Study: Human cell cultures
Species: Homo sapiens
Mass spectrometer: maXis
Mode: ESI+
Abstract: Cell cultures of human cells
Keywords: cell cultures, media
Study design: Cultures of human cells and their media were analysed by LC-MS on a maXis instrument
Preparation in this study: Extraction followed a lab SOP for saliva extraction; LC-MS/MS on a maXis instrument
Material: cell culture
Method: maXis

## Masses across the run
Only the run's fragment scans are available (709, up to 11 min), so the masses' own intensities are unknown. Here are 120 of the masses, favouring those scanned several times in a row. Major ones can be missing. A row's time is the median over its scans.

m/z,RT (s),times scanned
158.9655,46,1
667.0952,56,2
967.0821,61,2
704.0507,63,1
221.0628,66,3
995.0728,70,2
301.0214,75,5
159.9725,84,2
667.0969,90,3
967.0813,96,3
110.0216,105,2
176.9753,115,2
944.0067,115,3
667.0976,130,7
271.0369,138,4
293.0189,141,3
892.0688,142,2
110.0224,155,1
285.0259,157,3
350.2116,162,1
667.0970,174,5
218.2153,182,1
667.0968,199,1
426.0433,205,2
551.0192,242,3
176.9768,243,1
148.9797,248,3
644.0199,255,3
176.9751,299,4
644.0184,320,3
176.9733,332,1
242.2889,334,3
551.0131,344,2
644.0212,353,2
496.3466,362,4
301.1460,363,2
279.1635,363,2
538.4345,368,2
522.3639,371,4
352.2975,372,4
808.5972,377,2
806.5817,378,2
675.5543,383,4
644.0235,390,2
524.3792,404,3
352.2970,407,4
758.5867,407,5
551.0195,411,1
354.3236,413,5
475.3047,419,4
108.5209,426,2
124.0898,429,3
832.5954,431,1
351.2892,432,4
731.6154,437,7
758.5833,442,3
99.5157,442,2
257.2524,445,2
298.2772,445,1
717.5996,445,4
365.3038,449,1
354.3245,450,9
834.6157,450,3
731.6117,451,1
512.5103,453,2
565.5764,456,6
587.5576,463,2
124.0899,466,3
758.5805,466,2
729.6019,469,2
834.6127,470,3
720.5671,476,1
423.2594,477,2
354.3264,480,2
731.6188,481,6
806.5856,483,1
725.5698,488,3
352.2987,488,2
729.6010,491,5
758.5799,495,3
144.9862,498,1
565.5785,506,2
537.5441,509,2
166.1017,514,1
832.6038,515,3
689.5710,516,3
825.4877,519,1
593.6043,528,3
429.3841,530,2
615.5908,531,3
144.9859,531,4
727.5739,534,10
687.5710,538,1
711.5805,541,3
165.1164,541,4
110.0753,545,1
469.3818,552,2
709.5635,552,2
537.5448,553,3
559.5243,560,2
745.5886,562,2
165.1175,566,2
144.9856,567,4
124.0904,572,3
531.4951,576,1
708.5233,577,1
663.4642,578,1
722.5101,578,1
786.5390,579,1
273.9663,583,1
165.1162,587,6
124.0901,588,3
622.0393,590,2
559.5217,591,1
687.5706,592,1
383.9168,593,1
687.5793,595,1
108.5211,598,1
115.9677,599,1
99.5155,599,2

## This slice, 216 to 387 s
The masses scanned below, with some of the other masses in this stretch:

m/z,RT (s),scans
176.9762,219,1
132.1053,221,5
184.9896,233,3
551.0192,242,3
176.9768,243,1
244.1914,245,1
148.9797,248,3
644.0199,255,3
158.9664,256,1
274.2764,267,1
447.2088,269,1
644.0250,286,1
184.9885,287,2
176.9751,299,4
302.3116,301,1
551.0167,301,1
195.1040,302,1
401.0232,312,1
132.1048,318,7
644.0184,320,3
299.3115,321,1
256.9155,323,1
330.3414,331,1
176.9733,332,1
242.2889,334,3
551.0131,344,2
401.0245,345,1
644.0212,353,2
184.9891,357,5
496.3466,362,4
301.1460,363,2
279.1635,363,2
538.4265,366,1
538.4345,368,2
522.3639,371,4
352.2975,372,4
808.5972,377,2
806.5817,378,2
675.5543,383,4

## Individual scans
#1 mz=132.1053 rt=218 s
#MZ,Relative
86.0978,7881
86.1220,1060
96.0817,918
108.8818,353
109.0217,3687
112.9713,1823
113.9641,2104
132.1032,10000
Unassigned.

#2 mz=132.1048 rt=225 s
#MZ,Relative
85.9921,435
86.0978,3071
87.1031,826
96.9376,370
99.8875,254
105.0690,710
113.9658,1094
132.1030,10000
Losses from the precursor: CH2O2 to 86.0978.

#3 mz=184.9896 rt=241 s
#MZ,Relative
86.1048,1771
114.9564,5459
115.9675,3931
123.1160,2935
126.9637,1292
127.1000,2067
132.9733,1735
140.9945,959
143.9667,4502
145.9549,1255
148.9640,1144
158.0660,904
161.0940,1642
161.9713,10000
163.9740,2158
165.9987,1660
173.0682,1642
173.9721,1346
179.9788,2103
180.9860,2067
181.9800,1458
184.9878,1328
Likely inorganic or metal-containing ion. This scan alone may not settle the call. Estimated probability 0.75.

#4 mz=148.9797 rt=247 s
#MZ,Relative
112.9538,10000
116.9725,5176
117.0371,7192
Likely inorganic or metal-containing ion. This scan alone may not settle the call. Estimated probability 0.75.

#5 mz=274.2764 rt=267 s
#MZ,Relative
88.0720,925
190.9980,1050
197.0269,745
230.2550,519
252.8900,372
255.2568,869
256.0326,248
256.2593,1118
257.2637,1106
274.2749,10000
C16H36NO2+; most likely C16H35NO2 as [M+H]+. No structure assigned.

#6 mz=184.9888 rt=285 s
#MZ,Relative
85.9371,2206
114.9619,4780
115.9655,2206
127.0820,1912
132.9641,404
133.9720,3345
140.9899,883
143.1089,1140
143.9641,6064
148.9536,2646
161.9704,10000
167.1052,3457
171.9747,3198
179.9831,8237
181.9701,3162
Likely inorganic or metal-containing ion. This scan alone may not settle the call. Estimated probability 0.78.

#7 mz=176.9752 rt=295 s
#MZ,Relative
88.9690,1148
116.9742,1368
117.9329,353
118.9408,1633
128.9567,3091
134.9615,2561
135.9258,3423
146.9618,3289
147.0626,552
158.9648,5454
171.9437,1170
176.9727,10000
Likely inorganic or metal-containing ion. This scan alone may not settle the call. Estimated probability 0.78.

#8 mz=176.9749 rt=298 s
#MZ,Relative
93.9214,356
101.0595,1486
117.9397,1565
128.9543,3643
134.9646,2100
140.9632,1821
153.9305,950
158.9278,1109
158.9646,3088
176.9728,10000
Likely inorganic or metal-containing ion. This scan alone may not settle the call. Estimated probability 0.78.

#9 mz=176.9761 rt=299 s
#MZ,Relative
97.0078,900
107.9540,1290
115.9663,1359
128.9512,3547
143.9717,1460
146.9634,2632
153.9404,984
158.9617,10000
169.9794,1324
Likely inorganic or metal-containing ion. Estimated probability 0.80.

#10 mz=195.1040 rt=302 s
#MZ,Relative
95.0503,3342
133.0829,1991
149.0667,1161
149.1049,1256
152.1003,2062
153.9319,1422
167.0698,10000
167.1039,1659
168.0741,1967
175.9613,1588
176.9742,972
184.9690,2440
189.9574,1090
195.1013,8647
C11H15O3+; most likely C11H14O3 as [M+H]+. No structure assigned.

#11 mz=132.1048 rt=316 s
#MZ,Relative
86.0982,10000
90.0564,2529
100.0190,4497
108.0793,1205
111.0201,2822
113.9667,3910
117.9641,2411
Losses from the precursor: C3H6 to 90.0564, CH2O2 to 86.0982.

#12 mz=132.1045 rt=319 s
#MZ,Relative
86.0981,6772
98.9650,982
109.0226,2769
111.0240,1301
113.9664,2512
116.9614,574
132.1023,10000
Ion formula probably C6H14NO2+.

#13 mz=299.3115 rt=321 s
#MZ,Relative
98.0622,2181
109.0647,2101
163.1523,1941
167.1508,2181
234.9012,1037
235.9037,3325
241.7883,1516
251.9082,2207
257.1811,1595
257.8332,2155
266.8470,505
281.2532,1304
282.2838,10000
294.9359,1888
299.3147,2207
Ion formula probably C18H39N2O+. This scan alone may not settle the call.

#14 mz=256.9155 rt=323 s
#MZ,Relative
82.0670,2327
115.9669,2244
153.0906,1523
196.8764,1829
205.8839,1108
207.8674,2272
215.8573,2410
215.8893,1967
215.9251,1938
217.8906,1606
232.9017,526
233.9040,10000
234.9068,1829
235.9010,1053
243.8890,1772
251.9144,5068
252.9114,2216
Likely inorganic or metal-containing ion. This scan alone may not settle the call. Estimated probability 0.57.

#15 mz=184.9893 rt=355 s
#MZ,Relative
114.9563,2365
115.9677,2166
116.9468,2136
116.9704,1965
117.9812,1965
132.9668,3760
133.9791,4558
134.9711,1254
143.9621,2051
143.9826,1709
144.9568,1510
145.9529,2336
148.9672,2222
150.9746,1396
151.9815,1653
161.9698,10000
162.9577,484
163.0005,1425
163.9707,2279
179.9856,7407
Likely inorganic or metal-containing ion. This scan alone may not settle the call. Estimated probability 0.78.

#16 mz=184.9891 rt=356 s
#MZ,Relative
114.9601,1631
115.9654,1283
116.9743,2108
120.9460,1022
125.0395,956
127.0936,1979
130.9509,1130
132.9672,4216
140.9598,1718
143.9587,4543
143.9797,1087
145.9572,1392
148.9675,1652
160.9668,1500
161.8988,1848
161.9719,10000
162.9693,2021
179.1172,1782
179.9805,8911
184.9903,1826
Likely inorganic or metal-containing ion. Estimated probability 0.80.

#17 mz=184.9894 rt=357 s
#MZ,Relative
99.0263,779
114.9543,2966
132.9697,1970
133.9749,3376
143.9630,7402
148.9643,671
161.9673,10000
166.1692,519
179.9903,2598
Likely inorganic or metal-containing ion. This scan alone may not settle the call. Estimated probability 0.78.

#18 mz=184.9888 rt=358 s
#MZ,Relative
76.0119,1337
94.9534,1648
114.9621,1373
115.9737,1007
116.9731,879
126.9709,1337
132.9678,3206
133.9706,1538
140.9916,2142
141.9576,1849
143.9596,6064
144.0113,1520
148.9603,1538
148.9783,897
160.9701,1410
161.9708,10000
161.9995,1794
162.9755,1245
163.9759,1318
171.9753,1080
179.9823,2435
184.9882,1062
Likely inorganic or metal-containing ion. This scan alone may not settle the call. Estimated probability 0.78.

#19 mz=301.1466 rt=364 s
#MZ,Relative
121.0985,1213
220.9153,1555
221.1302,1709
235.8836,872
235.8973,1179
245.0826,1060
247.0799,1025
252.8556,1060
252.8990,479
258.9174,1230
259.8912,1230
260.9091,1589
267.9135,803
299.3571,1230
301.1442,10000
Ion formula C16H22NaO4+; adduct and structure open. Another ion of the same compound would help confirm this.

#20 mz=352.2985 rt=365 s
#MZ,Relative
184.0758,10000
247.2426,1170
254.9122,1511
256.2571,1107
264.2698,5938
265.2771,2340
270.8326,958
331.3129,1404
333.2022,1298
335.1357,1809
Tentative formulas, best first: C20H38N3O2+ 0.21.

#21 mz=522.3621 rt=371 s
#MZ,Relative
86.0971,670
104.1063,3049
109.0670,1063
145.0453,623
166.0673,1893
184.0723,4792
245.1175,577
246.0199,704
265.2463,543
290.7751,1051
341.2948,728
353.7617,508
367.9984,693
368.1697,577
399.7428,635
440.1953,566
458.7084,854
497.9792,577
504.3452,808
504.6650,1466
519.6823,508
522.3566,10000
Level 3: LPC 18:1 | C26H52NO7P | [M+H]+. The chain is known only by its carbons and double bonds.
Fragment ions:
  86.0971 = C5H12N+
  104.1063 = C5H14NO+
  109.0670 = C7H9O+
  166.0673 = C12H8N+
  184.0723 = C5H15NO4P+
  504.3452 = C26H51NO6P+ loss of H2O
  522.3566 = C26H53NO7P+ precursor

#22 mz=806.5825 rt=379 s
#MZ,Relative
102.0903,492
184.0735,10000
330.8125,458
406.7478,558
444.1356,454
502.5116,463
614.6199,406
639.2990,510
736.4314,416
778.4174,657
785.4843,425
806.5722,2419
A weak lead: PC 38:6, C46H80NO8P, [M+H]+. This scan alone may not settle the call. Estimated probability 0.62.
Fragment ions:
  102.0903 = C5H12NO+
  184.0735 = C5H15NO4P+
  806.5722 = C46H81NO8P+ precursor

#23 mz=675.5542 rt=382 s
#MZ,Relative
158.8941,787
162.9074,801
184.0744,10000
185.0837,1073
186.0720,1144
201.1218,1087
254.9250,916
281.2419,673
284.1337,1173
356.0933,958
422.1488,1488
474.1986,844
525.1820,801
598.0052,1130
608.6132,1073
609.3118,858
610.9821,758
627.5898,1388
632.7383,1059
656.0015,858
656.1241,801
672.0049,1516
A weak lead: SM 32:1;O2, C37H75N2O6P, [M+H]+. Estimated probability 0.58.

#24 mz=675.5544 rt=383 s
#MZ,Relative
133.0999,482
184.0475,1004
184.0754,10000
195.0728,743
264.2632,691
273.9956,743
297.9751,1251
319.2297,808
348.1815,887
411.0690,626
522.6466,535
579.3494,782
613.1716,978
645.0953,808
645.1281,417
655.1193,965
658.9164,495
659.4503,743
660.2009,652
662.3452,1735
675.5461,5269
Likely the lipid SM 32:1;O2 (C37H75N2O6P, [M+H]+). This scan alone may not settle the call. Estimated probability 0.79.
Fragment ions:
  133.0999 = C10H13+
  675.5461 = C37H76N2O6P+ precursor

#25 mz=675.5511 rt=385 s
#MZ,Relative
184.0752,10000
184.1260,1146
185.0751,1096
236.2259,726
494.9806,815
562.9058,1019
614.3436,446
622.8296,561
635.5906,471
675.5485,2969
Level 3: SM 32:1;O2 | C37H75N2O6P | [M+H]+. Sum composition; the individual chains are not resolved.

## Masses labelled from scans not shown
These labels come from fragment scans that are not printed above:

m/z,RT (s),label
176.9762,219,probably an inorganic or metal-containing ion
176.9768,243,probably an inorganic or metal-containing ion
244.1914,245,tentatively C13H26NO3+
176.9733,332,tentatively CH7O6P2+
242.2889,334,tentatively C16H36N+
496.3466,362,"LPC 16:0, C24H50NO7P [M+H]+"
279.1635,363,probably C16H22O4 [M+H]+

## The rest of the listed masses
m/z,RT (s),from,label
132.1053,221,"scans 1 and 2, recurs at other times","unlabelled (perhaps background, or a peak's tail)"
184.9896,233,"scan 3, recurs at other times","probably an inorganic or metal-containing ion (perhaps background, or a peak's tail)"
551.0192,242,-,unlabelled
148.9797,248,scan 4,probably an inorganic or metal-containing ion
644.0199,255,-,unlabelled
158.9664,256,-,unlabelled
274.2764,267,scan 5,probably C16H35NO2 [M+H]+
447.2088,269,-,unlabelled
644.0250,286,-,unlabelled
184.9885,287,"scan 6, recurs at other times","probably an inorganic or metal-containing ion (perhaps background, or a peak's tail)"
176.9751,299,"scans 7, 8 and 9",probably an inorganic or metal-containing ion
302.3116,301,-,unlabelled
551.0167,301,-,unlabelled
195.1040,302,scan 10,probably C11H14O3 [M+H]+
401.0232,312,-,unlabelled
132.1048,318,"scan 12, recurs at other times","tentatively C6H14NO2+ (perhaps background, or a peak's tail)"
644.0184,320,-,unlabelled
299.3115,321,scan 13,tentatively C18H39N2O+
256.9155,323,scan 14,probably an inorganic or metal-containing ion
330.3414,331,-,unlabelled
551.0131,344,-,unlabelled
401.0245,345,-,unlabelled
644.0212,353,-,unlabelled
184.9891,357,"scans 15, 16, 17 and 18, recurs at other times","probably an inorganic or metal-containing ion (perhaps background, or a peak's tail)"
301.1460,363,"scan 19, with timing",probably [M+Na]+ of the molecule that gives 279.1635 (C16H22O4)
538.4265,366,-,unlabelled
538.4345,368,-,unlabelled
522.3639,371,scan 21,"LPC 18:1, C26H52NO7P [M+H]+"
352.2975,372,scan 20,unlabelled
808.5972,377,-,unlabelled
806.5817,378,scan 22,"tentatively PC 38:6, C46H80NO8P [M+H]+"
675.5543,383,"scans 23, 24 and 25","likely SM 32:1;O2, C37H75N2O6P [M+H]+"

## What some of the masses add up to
- At 363 s, 2 masses probably come from one molecule, C16H22O4: 279.1635 [M+H]+ and 301.1460 [M+Na]+.